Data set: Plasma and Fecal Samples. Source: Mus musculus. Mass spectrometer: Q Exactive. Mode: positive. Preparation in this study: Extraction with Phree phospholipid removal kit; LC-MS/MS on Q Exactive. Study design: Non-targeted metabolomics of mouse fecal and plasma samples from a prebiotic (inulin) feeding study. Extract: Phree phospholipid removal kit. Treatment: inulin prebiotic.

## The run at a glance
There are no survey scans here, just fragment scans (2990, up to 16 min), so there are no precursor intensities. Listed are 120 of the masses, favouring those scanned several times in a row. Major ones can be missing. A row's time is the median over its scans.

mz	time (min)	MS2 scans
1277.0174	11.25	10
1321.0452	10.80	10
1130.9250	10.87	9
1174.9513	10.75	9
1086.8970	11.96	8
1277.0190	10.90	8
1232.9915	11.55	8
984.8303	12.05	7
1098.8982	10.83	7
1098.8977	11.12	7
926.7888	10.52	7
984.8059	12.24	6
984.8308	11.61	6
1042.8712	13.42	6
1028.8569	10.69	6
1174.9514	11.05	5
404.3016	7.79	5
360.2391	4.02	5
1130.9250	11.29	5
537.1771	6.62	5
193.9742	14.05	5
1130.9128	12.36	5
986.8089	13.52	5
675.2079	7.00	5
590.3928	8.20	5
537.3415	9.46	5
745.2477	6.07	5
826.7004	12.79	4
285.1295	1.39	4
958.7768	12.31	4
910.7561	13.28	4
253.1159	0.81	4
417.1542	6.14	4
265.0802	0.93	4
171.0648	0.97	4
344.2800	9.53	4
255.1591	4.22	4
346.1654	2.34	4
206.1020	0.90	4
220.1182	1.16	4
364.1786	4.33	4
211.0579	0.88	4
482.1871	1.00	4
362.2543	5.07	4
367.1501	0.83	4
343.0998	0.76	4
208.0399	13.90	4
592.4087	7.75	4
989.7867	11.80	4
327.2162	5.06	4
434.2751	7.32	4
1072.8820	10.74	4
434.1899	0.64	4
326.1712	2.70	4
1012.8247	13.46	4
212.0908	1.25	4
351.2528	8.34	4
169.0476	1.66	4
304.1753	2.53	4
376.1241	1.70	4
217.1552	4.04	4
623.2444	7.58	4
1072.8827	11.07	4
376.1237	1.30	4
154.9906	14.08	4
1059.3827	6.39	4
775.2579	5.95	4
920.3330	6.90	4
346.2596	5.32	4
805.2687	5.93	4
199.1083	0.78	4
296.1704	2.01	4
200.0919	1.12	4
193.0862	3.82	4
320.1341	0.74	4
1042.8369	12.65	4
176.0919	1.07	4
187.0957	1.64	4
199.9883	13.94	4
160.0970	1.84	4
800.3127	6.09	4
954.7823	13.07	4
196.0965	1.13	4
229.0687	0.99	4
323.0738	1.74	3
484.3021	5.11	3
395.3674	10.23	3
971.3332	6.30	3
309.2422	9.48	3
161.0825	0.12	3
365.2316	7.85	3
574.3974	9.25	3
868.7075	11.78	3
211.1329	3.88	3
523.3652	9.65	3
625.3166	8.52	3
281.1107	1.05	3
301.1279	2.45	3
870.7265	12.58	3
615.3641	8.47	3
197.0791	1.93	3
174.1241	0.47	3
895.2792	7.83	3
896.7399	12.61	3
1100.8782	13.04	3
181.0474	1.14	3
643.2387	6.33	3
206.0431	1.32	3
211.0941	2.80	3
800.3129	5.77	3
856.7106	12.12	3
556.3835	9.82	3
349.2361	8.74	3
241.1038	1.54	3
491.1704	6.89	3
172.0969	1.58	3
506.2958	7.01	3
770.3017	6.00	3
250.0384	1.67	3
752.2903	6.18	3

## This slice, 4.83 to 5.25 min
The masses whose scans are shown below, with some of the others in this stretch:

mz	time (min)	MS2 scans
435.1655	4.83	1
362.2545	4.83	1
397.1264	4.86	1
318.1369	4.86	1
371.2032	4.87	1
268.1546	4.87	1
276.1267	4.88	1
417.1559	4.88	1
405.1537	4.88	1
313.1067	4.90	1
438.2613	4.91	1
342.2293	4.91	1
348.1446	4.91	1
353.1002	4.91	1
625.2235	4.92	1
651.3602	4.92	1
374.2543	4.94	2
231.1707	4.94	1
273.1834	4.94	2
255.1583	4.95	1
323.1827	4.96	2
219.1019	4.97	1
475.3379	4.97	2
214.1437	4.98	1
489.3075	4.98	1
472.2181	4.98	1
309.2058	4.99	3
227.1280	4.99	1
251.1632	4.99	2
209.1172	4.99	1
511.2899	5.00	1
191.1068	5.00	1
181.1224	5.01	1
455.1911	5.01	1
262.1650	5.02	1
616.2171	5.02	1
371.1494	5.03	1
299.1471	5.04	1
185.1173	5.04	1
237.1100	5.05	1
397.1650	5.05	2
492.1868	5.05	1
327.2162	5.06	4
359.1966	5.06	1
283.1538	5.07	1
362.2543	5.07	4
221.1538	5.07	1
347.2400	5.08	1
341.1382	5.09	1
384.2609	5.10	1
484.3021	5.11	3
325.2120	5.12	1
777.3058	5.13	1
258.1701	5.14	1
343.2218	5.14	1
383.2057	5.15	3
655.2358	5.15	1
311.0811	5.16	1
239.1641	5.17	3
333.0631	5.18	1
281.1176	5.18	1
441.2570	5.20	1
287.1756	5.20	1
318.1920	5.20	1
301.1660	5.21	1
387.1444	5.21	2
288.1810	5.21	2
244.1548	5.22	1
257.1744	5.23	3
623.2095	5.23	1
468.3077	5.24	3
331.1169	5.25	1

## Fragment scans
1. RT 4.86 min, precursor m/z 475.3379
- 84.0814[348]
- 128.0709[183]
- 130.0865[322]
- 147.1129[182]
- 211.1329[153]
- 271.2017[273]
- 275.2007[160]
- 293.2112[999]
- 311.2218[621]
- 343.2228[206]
Ion formula probably C24H47N2O7+.
Peak formulas, by exact mass: 84.0814 C5H10N+; 128.0709 C6H10NO2+; 130.0865 C6H12NO2+; 147.1129 C6H15N2O2+; 211.1329 C12H19O3+; 271.2017 C14H27N2O3+; 311.2218 C18H31O4+ loss of C6H16N2O3; 343.2228 C17H31N2O5+ loss of C7H16O2

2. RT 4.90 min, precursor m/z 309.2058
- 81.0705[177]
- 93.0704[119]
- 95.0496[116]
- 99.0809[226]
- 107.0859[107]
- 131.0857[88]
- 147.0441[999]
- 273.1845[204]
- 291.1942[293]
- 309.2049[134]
Ion formula C18H29O4+; adduct and structure open.
Peak formulas, by exact mass: 81.0705 C6H9+; 93.0704 C7H9+; 95.0496 C6H7O+; 99.0809 C6H11O+; 107.0859 C8H11+; 131.0857 C10H11+ loss of C8H18O4; 147.0441 C9H7O2+; 273.1845 C18H25O2+ loss of 2 H2O; 309.2049 precursor

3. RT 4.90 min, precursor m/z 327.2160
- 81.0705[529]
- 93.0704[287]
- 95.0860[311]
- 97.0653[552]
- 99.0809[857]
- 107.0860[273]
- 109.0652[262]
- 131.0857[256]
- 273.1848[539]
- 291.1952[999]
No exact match. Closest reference: FA 18:2;O3 ([M+H-H2O]+ 311.2217), shifted by +15.9949 (+O). (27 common, 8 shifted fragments) That gives C18H31O5+. Likely change: an extra oxygen (hydroxylated or oxidized form). The link is tentative.
Peak formulas, by exact mass: 81.0705 C6H9+; 93.0704 C7H9+; 95.0860 C7H11+; 97.0653 C6H9O+; 99.0809 C6H11O+; 107.0860 C8H11+; 109.0652 C7H9O+; 131.0857 C10H11+; 273.1848 C18H25O2+ loss of 3 H2O; 291.1952 C18H27O3+ loss of 2 H2O

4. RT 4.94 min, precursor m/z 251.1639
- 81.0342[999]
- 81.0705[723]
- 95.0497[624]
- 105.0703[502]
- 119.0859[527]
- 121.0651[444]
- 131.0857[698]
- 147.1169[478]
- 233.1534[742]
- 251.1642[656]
Ion formula C15H23O3+; adduct and structure open.
Peak formulas, by exact mass: 81.0342 C5H5O+ loss of C10H18O2; 81.0705 C6H9+ loss of C9H14O3; 95.0497 C6H7O+ loss of C9H16O2; 105.0703 C8H9+ loss of C7H14O3; 119.0859 C9H11+ loss of C6H12O3; 121.0651 C8H9O+ loss of C7H14O2; 131.0857 C10H11+ loss of C5H12O3; 147.1169 C11H15+ loss of C4H8O3; 233.1534 C15H21O2+ loss of H2O; 251.1642 precursor

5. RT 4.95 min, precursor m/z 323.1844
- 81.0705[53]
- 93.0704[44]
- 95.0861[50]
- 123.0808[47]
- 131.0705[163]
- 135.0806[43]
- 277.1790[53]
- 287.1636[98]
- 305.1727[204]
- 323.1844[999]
Losses from the precursor: 2 H2O to 287.1636, CH2O2 to 277.1790. By mass alone: 135.0806 C9H11O+, 131.0705 C6H11O3+, 123.0808 C8H11O+, 95.0861 C7H11+, 93.0704 C7H9+, 81.0705 C6H9+.

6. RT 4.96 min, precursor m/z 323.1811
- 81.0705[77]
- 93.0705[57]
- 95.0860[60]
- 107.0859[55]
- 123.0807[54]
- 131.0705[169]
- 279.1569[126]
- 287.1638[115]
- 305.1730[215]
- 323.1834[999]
By mass alone: 131.0705 C6H11O3+, 123.0807 C8H11O+, 107.0859 C8H11+, 95.0860 C7H11+, 93.0705 C7H9+, 81.0705 C6H9+.

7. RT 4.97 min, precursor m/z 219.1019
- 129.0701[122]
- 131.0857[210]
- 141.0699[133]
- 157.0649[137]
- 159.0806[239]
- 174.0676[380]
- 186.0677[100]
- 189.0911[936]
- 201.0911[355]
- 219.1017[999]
Ion formula C13H15O3+; adduct and structure open.
Peak formulas, by exact mass: 129.0701 C10H9+ loss of C3H6O3; 131.0857 C10H11+ loss of C3H4O3; 141.0699 C11H9+ loss of C2H6O3; 157.0649 C11H9O+ loss of C2H6O2; 159.0806 C11H11O+ loss of C2H4O2; 174.0676 C11H10O2+•; 186.0677 C12H10O2+•; 189.0911 C12H13O2+ loss of CH2O; 201.0911 C13H13O2+ loss of H2O; 219.1017 precursor

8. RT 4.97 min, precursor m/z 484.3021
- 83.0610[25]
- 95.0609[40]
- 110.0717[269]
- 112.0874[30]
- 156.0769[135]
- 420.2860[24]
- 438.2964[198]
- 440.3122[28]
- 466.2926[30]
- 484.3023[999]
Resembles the [M+H]+ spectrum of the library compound (CCCCCCCCCCCC(=O)NC(Cc1c[nH]cn1)C(=O)O, m/z 338.2438); the precursor differs by +C6H10O4. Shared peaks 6, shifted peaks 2. Likely C24H41N3O7, observed as [M+H]+. The link is tentative.
Peak formulas, by exact mass: 83.0610 C4H7N2+; 95.0609 C5H7N2+; 110.0717 C5H8N3+; 112.0874 C5H10N3+; 156.0769 C6H10N3O2+; 438.2964 C23H40N3O5+ loss of CH2O2; 466.2926 C24H40N3O6+ loss of H2O; 484.3023 precursor

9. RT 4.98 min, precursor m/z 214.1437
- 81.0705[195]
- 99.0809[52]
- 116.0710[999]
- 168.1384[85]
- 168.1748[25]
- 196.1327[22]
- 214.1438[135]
C11H20NO3+; most likely C11H19NO3 as [M+H]+. No structure assigned. Class: Carboxylic acids and derivatives.
Structure candidates for C11H19NO3 [M+H]+, most likely first: 1-(4-methylpentanoyl)pyrrolidine-2-carboxylic acid, CC(C)CCC(=O)N1CCCC1C(=O)O (in silico) (0.10); 1-hexanoylpyrrolidine-2-carboxylic acid, CCCCCC(=O)N1CCCC1C(=O)O (0.04); not listed (0.86)
Peak formulas, by exact mass: 81.0705 C6H9+ loss of C5H11NO3; 99.0809 C6H11O+ loss of C5H9NO2; 116.0710 C5H10NO2+ loss of C6H10O; 168.1384 C10H18NO+ loss of CH2O2; 214.1438 precursor

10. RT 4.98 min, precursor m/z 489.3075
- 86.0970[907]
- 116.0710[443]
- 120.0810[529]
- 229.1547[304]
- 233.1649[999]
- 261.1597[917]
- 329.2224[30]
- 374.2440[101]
C26H41N4O5+; most likely C26H40N4O5 as [M+H]+. No structure assigned. Class: Polypeptides.
Structure candidates for C26H40N4O5 [M+H]+, most likely first: CCC(C)C(N)C(=O)NC(Cc1ccccc1)C(=O)NC(C(=O)N1CCCC1C(=O)O)C(C)CC (in silico) (0.09); CCC(C)C(N)C(=O)NC(Cc1ccccc1)C(=O)NC(CC(C)C)C(=O)N1CCCC1C(=O)O (in silico) (0.03); CCC(C)C(NC(=O)C(Cc1ccccc1)NC(=O)C(N)CC(C)C)C(=O)N1CCCC1C(=O)O (in silico) (0.03); not listed (0.85)
Peak formulas, by exact mass: 86.0970 C5H12N+; 116.0710 C5H10NO2+; 120.0810 C8H10N+; 229.1547 C11H21N2O3+; 233.1649 C14H21N2O+; 261.1597 C15H21N2O2+; 374.2440 C21H32N3O3+ loss of C5H9NO2

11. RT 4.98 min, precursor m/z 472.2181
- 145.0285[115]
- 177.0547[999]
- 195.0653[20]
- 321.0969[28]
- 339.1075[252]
Level 3: related to the [M+NH4]+ ion of Grandidentoside, O=C(C=Cc1ccc(O)c(O)c1)OC1C(OC2CCCCC2O)OC(CO)C(O)C1O, with +CH2 (+14.0157 Da). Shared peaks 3, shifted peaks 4. Ion C22H34NO10+, neutral C22H30O10. Reads as one more CH2 (methylated form or homolog). Treat the relationship as a lead only.
Peak formulas, by exact mass: 145.0285 C9H5O2+; 177.0547 C10H9O3+; 195.0653 C10H11O4+; 339.1075 C16H19O8+ loss of C6H15NO2

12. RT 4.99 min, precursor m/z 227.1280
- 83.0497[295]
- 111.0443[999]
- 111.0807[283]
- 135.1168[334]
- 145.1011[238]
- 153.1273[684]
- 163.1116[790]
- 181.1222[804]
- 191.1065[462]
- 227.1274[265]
Ion formula C12H19O4+; adduct and structure open. Possibly formed in the source.
Peak formulas, by exact mass: 83.0497 C5H7O+ loss of C7H12O3; 111.0443 C6H7O2+ loss of C6H12O2; 111.0807 C7H11O+ loss of C5H8O3; 135.1168 C10H15+ loss of C2H4O4; 145.1011 C11H13+; 153.1273 C10H17O+ loss of C2H2O3; 163.1116 C11H15O+ loss of CH2O2 + H2O; 181.1222 C11H17O2+ loss of CH2O2; 191.1065 C12H15O2+ loss of 2 H2O; 227.1274 precursor

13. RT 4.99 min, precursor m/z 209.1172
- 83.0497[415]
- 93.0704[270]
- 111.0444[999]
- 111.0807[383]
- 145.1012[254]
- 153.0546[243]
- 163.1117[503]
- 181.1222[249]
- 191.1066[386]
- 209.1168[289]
Ion formula C12H17O3+; adduct and structure open. Possibly formed in the source.
Peak formulas, by exact mass: 83.0497 C5H7O+ loss of C7H10O2; 93.0704 C7H9+ loss of C5H8O3; 111.0444 C6H7O2+ loss of C6H10O; 111.0807 C7H11O+ loss of C5H6O2; 145.1012 C11H13+ loss of CH2O2 + H2O; 153.0546 C8H9O3+ loss of C4H8; 163.1117 C11H15O+ loss of CH2O2; 181.1222 C11H17O2+ loss of CO; 191.1066 C12H15O2+ loss of H2O; 209.1168 precursor

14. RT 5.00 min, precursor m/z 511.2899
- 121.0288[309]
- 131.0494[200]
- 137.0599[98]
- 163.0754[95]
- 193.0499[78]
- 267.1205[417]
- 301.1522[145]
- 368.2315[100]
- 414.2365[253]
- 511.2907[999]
Elutes with scan 10, and together they fit one molecule, C26H40N4O5, as [M+H]+ there and [M+Na]+ here. So this ion is probably C26H40N4NaO5+.
Peak formulas, by exact mass: 121.0288 C7H5O2+; 131.0494 C9H7O+; 137.0599 C8H9O2+; 163.0754 C10H11O2+; 267.1205 C12H20NaO5+; 368.2315 C20H31N3NaO2+ loss of C6H9NO3; 414.2365 C21H33N3NaO4+ loss of C5H7NO; 511.2907 precursor

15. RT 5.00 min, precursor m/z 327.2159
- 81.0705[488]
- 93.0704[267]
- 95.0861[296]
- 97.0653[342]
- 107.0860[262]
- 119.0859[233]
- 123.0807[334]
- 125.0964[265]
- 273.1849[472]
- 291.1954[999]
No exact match. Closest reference: FA 18:2;O3 ([M+H-2H2O]+ 293.2111), shifted by +34.0055 (+H2O2). 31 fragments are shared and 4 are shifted. Ion formula C18H31O5+. Treat the relationship as a lead only.
Peak formulas, by exact mass: 81.0705 C6H9+; 93.0704 C7H9+; 95.0861 C7H11+; 97.0653 C6H9O+; 107.0860 C8H11+; 119.0859 C9H11+; 123.0807 C8H11O+; 125.0964 C8H13O+; 273.1849 C18H25O2+ loss of 3 H2O; 291.1954 C18H27O3+ loss of 2 H2O

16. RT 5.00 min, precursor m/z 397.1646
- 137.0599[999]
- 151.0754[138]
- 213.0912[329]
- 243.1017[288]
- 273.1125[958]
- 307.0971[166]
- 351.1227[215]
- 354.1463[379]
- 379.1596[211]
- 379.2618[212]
Ion formula C23H25O6+; adduct and structure open.
Peak formulas, by exact mass: 137.0599 C8H9O2+; 151.0754 C9H11O2+; 213.0912 C14H13O2+ loss of C9H12O4; 243.1017 C15H15O3+ loss of C8H10O3; 273.1125 C16H17O4+ loss of C7H8O2; 307.0971 C19H15O4+ loss of C4H10O2; 351.1227 C21H19O5+ loss of C2H6O; 354.1463 C21H22O5+•

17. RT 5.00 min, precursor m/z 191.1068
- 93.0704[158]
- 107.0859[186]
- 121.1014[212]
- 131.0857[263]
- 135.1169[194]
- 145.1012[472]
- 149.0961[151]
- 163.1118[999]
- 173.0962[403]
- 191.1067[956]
Ion formula C12H15O2+; adduct and structure open.
Peak formulas, by exact mass: 93.0704 C7H9+ loss of C5H6O2; 107.0859 C8H11+ loss of C4H4O2; 121.1014 C9H13+ loss of C3H2O2; 131.0857 C10H11+ loss of C2H4O2; 135.1169 C10H15+ loss of C2O2; 145.1012 C11H13+ loss of CH2O2; 149.0961 C10H13O+ loss of C2H2O; 163.1118 C11H15O+ loss of CO; 173.0962 C12H13O+ loss of H2O; 191.1067 precursor

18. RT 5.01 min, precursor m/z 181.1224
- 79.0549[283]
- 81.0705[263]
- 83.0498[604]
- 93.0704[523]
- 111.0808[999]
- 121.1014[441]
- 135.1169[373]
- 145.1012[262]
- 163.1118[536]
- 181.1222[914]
Ion formula C11H17O2+; adduct and structure open.
Peak formulas, by exact mass: 79.0549 C6H7+ loss of C5H10O2; 81.0705 C6H9+ loss of C5H8O2; 83.0498 C5H7O+ loss of C6H10O; 93.0704 C7H9+ loss of C4H8O2; 111.0808 C7H11O+ loss of C4H6O; 121.1014 C9H13+ loss of C2H4O2; 135.1169 C10H15+ loss of CH2O2; 145.1012 C11H13+ loss of 2 H2O; 163.1118 C11H15O+ loss of H2O; 181.1222 precursor

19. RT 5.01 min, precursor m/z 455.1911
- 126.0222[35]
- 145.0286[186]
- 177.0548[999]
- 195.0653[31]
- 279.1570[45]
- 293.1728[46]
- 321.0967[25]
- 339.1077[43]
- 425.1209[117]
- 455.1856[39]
Appears at about the same time as scan 11, and the two masses fit one molecule, C22H30O10, as [M+NH4]+ there and [M+H]+ here. That would make the ion C22H31O10+.
Structure candidates for C22H30O10 [M+H]+, most likely first: COc1cc(C=CC(=O)OCC2OC(OC3CCCCC3O)C(O)C(O)C2O)ccc1O (in silico) (0.17); not listed (0.83)
Peak formulas, by exact mass: 145.0286 C9H5O2+; 177.0548 C10H9O3+; 339.1077 C16H19O8+ loss of C6H12O2

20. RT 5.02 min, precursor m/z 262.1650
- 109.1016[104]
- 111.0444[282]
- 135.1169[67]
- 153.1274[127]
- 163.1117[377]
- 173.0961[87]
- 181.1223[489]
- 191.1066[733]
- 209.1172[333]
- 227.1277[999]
C12H24NO5+; most likely C12H20O5 as [M+NH4]+. No structure assigned.
Peak formulas, by exact mass: 109.1016 C8H13+ loss of C4H11NO5; 111.0444 C6H7O2+; 135.1169 C10H15+; 153.1274 C10H17O+ loss of C2H7NO4; 163.1117 C11H15O+; 173.0961 C12H13O+; 181.1223 C11H17O2+; 191.1066 C12H15O2+; 209.1172 C12H17O3+ loss of 2 H2O + NH3; 227.1277 C12H19O4+ loss of H2O + NH3

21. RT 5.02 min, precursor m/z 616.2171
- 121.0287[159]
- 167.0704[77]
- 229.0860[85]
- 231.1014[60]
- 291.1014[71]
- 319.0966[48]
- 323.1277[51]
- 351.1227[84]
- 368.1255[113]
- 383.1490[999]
Ranked ion formulas (unconfirmed): C34H34NO10+ 0.31.

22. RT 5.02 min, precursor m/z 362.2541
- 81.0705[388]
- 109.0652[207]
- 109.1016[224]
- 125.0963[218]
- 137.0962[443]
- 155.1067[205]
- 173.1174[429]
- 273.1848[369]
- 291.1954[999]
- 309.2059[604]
C18H36NO6+; most likely C18H32O6 as [M+NH4]+. No structure assigned.
Structure candidates for C18H32O6 [M+NH4]+, most likely first: delta14-10-PhytoF, CCC(O)C=CC1OC(C(O)CCCCCCCC(=O)O)CC1O (0.13); delta14-9-PhytoF, CCC(O)C=CC(O)C1CC(O)C(CCCCCCCC(=O)O)O1 (0.09); delta10-13-PhytoF, CCC1OC(C(O)C=CC(O)CCCCCCCC(=O)O)CC1O (0.04); FA 18:2+4O, CCC(O)C1CC(O)C(C=CC(O)CCCCCCCC(=O)O)O1 (0.04); not listed (0.70)
Peak formulas, by exact mass: 81.0705 C6H9+; 109.0652 C7H9O+; 109.1016 C8H13+; 125.0963 C8H13O+; 137.0962 C9H13O+; 155.1067 C9H15O2+; 173.1174 C9H17O3+ loss of C9H19NO3; 273.1848 C18H25O2+; 291.1954 C18H27O3+; 309.2059 C18H29O4+ loss of 2 H2O + NH3

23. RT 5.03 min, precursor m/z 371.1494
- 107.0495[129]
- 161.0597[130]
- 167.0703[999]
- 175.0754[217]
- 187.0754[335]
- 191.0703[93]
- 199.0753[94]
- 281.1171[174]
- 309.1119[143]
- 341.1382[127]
Ion formula probably C21H23O6+.
Peak formulas, by exact mass: 107.0495 C7H7O+; 161.0597 C10H9O2+; 167.0703 C9H11O3+; 175.0754 C11H11O2+ loss of C10H12O4; 187.0754 C12H11O2+ loss of C9H12O4; 191.0703 C11H11O3+ loss of C10H12O3; 199.0753 C13H11O2+ loss of C8H12O4; 281.1171 C18H17O3+ loss of C3H6O3; 309.1119 C19H17O4+ loss of C2H6O2; 341.1382 C20H21O5+ loss of CH2O

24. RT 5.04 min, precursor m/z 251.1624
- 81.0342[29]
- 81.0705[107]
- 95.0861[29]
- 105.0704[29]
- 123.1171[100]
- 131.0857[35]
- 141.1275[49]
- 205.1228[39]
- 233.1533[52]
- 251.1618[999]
Losses from the precursor: H2O to 233.1533. By mass alone: 141.1275 C9H17O+, 131.0857 C10H11+, 123.1171 C9H15+, 95.0861 C7H11+, 81.0705 C6H9+.

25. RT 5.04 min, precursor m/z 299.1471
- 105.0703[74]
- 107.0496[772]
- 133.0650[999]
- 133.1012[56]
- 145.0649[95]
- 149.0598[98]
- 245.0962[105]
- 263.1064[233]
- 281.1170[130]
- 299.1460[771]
By mass alone: 133.1012 C10H13+, 107.0496 C7H7O+, 105.0703 C8H9+.

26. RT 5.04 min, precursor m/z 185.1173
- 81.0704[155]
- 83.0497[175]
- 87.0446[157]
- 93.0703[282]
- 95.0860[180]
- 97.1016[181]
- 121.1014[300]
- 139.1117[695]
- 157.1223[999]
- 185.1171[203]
Ion formula C10H17O3+; adduct and structure open.
Peak formulas, by exact mass: 81.0704 C6H9+ loss of C4H8O3; 83.0497 C5H7O+ loss of C5H10O2; 87.0446 C4H7O2+ loss of C6H10O; 93.0703 C7H9+ loss of C3H8O3; 95.0860 C7H11+ loss of C3H6O3; 97.1016 C7H13+ loss of C3H4O3; 121.1014 C9H13+ loss of CH2O2 + H2O; 139.1117 C9H15O+ loss of CH2O2; 157.1223 C9H17O2+ loss of CO; 185.1171 precursor

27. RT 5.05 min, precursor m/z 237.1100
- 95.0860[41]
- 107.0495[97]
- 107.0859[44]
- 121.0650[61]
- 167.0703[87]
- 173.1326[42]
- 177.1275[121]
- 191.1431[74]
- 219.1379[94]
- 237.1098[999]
C11H18NaO4+; most likely C11H18O4 as [M+Na]+. No structure assigned.
Peak formulas, by exact mass: 95.0860 C7H11+ loss of C4H7NaO4; 107.0495 C7H7O+; 107.0859 C8H11+ loss of C3H7NaO4; 121.0650 C8H9O+; 167.0703 C9H11O3+; 237.1098 precursor

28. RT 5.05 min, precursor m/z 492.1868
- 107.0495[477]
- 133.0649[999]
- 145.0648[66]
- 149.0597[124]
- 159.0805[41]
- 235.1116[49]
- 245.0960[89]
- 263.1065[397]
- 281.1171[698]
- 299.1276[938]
Tentatively Enterolactone 3''-glucuronide, O=C1OCC(Cc2cccc(OC3OC(C(=O)O)C(O)C(O)C3O)c2)C1Cc1cccc(O)c1 or a related isomer (C24H26O10, [M+NH4]+). Class: Lignan glycosides.
Structure candidates for C24H26O10 [M+NH4]+, most likely first: Enterolactone 3''-glucuronide, O=C1OCC(Cc2cccc(OC3OC(C(=O)O)C(O)C(O)C3O)c2)C1Cc1cccc(O)c1 (0.26); Enterolactone 3'-glucuronide, O=C1OCC(Cc2cccc(O)c2)C1Cc1cccc(OC2OC(C(=O)O)C(O)C(O)C2O)c1 (0.24); not listed (0.50)
Peak formulas, by exact mass: 107.0495 C7H7O+; 133.0649 C9H9O+; 145.0648 C10H9O+; 149.0597 C9H9O2+; 159.0805 C11H11O+; 235.1116 C17H15O+; 245.0960 C18H13O+; 263.1065 C18H15O2+; 281.1171 C18H17O3+; 299.1276 C18H19O4+ loss of C6H11NO6

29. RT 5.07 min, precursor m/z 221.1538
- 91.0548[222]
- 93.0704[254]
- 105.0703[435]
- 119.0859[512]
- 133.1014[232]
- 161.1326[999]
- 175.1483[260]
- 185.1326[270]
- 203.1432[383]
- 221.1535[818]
Ion formula C14H21O2+; adduct and structure open.
Peak formulas, by exact mass: 91.0548 C7H7+ loss of C7H14O2; 93.0704 C7H9+ loss of C7H12O2; 105.0703 C8H9+ loss of C6H12O2; 119.0859 C9H11+ loss of C5H10O2; 133.1014 C10H13+ loss of C4H8O2; 161.1326 C12H17+ loss of C2H4O2; 175.1483 C13H19+ loss of CH2O2; 185.1326 C14H17+ loss of 2 H2O; 203.1432 C14H19O+ loss of H2O; 221.1535 precursor

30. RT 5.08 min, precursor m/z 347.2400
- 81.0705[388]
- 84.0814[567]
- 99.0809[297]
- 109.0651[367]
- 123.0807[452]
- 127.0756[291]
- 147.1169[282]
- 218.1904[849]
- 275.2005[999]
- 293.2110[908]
By mass alone: 147.1169 C11H15+, 127.0756 C7H11O2+, 123.0807 C8H11O+, 109.0651 C7H9O+, 99.0809 C6H11O+, 84.0814 C5H10N+, 81.0705 C6H9+. Commonly read as 84.0814 (lysine or pipecolate immonium), though other structures fit.

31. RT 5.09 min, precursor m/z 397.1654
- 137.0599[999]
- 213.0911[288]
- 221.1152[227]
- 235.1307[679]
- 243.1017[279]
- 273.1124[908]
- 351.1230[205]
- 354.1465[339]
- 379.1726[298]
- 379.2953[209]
Ion formula C23H25O6+; adduct and structure open.
Peak formulas, by exact mass: 137.0599 C8H9O2+; 213.0911 C14H13O2+ loss of C9H12O4; 243.1017 C15H15O3+ loss of C8H10O3; 273.1124 C16H17O4+ loss of C7H8O2; 351.1230 C21H19O5+ loss of C2H6O; 354.1465 C21H22O5+•

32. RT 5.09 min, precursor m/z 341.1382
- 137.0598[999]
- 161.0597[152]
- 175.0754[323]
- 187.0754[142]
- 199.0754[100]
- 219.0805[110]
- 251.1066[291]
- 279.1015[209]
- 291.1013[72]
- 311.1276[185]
Ion formula C20H21O5+; adduct and structure open.
Peak formulas, by exact mass: 137.0598 C8H9O2+; 161.0597 C10H9O2+ loss of C10H12O3; 175.0754 C11H11O2+ loss of C9H10O3; 187.0754 C12H11O2+ loss of C8H10O3; 199.0754 C13H11O2+ loss of C7H10O3; 219.0805 C16H11O+ loss of C4H10O4; 251.1066 C17H15O2+ loss of C3H6O3; 279.1015 C18H15O3+ loss of C2H6O2; 291.1013 C19H15O3+; 311.1276 C19H19O4+ loss of CH2O

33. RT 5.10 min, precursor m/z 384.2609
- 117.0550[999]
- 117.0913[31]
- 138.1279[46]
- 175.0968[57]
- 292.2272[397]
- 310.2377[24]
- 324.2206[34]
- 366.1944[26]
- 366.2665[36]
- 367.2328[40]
By mass alone: 117.0550 C5H9O3+.

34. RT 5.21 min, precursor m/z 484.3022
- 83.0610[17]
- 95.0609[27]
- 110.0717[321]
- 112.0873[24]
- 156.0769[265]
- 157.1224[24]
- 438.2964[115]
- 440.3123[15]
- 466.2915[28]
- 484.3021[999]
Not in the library, but it fragments like a known compound (CCCCCCCCCCCC(=O)NC(Cc1c[nH]cn1)C(=O)O) offset by +146.0579 = +C6H10O4. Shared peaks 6, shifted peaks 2. So [M+H]+ of C24H41N3O7. The formula is firmer than the structure.
Peak formulas, by exact mass: 83.0610 C4H7N2+; 95.0609 C5H7N2+; 110.0717 C5H8N3+; 112.0873 C5H10N3+; 156.0769 C6H10N3O2+; 438.2964 C23H40N3O5+ loss of CH2O2; 466.2915 C24H40N3O6+ loss of H2O; 484.3021 precursor

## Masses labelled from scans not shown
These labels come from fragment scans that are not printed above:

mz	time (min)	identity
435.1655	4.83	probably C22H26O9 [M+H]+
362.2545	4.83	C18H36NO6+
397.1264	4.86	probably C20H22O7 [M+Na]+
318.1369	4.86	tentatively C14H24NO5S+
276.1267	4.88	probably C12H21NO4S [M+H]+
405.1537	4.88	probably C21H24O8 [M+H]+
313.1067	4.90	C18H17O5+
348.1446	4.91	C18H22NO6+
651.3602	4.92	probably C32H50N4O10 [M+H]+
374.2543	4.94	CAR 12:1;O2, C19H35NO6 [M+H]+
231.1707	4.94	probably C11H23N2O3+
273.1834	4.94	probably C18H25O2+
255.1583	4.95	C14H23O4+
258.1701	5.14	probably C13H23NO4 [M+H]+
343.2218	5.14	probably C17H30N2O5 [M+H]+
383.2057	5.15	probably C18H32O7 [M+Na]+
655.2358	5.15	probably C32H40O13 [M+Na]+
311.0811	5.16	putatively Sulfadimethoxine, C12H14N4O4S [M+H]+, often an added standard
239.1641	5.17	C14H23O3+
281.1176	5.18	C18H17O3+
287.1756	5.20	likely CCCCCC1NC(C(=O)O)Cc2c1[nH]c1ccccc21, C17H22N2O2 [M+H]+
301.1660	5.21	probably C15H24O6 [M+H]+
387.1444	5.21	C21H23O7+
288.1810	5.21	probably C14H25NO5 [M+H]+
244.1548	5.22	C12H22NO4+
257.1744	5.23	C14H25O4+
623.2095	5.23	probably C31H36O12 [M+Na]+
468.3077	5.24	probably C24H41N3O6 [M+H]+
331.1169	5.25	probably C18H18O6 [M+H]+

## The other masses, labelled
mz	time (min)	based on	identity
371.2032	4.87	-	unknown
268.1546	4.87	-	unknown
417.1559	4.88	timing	probably [M+H-H2O]+ of the molecule that gives 435.1655 (C22H26O9)
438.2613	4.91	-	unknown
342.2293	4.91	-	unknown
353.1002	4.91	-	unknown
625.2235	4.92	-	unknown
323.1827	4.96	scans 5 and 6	unknown
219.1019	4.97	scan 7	C13H15O3+
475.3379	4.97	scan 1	tentatively C24H47N2O7+
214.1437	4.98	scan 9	probably C11H19NO3 [M+H]+
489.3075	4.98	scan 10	probably C26H40N4O5 [M+H]+
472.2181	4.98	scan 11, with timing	probably [M+NH4]+ of the molecule that gives 455.1911 (C22H30O10)
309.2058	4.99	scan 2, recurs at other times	C18H29O4+ (perhaps background, or a peak's tail)
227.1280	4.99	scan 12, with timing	probably [M+H-H2O]+ of the molecule that gives 262.1650 (C12H20O5)
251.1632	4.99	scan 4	C15H23O3+
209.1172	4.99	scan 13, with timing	probably [M+H-2H2O]+ of the molecule that gives 262.1650 (C12H20O5)
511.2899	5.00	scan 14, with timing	probably [M+Na]+ of the molecule that gives 489.3075 (C26H40N4O5)
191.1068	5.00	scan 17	C12H15O2+
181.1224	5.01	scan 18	C11H17O2+
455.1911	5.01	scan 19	probably C22H30O10 [M+H]+
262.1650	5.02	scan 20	probably C12H20O5 [M+NH4]+
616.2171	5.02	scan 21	unknown
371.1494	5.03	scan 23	tentatively C21H23O6+
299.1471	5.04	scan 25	unknown
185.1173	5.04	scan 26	C10H17O3+
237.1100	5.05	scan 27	probably C11H18O4 [M+Na]+
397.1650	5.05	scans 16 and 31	C23H25O6+
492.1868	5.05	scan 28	tentatively Enterolactone 3''-glucuronide or an isomer, C24H26O10 [M+NH4]+
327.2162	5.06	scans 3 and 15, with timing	probably [M+H-H2O]+ of the molecule that gives 362.2543 (C18H32O6)
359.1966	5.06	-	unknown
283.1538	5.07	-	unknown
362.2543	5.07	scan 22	probably C18H32O6 [M+NH4]+
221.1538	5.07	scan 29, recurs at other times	C14H21O2+ (perhaps background, or a peak's tail)
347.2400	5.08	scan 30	unknown
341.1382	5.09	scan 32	C20H21O5+
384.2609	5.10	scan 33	unknown
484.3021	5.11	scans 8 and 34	probably C24H41N3O7 [M+H]+
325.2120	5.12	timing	probably [M+H-H2O]+ of the molecule that gives 343.2218 (C17H30N2O5)
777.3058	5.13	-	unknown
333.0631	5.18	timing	probably [M+Na]+ of the molecule that gives 311.0811 (putatively Sulfadimethoxine), often an added standard
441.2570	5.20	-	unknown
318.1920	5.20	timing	probably [M+NH4]+ of the molecule that gives 301.1660 (C15H24O6)

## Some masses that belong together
- At 4.83 min, 2 masses probably come from one molecule, C22H26O9: 435.1655 [M+H]+ and 417.1559 [M+H-H2O]+.
- At 4.98 min, 2 masses probably come from one molecule, C26H40N4O5: 489.3075 [M+H]+ and 511.2899 [M+Na]+.
- At 5.01 min, 2 masses probably come from one molecule, C22H30O10: 455.1911 [M+H]+ and 472.2181 [M+NH4]+.
- At 5.02 min, 3 masses probably come from one molecule, C12H20O5: 262.1650 [M+NH4]+, 227.1280 [M+H-H2O]+ and 209.1172 [M+H-2H2O]+.
- At 5.07 min, 2 masses probably come from one molecule, C18H32O6: 362.2543 [M+NH4]+ and 327.2162 [M+H-H2O]+.
- At 5.14 min, 2 masses probably come from one molecule, C17H30N2O5: 343.2218 [M+H]+ and 325.2120 [M+H-H2O]+.
- At 5.16 min, 2 masses probably come from one molecule, putatively Sulfadimethoxine (C12H14N4O4S), often an added standard: 311.0811 [M+H]+ and 333.0631 [M+Na]+.
- At 5.21 min, 2 masses probably come from one molecule, C15H24O6: 301.1660 [M+H]+ and 318.1920 [M+NH4]+.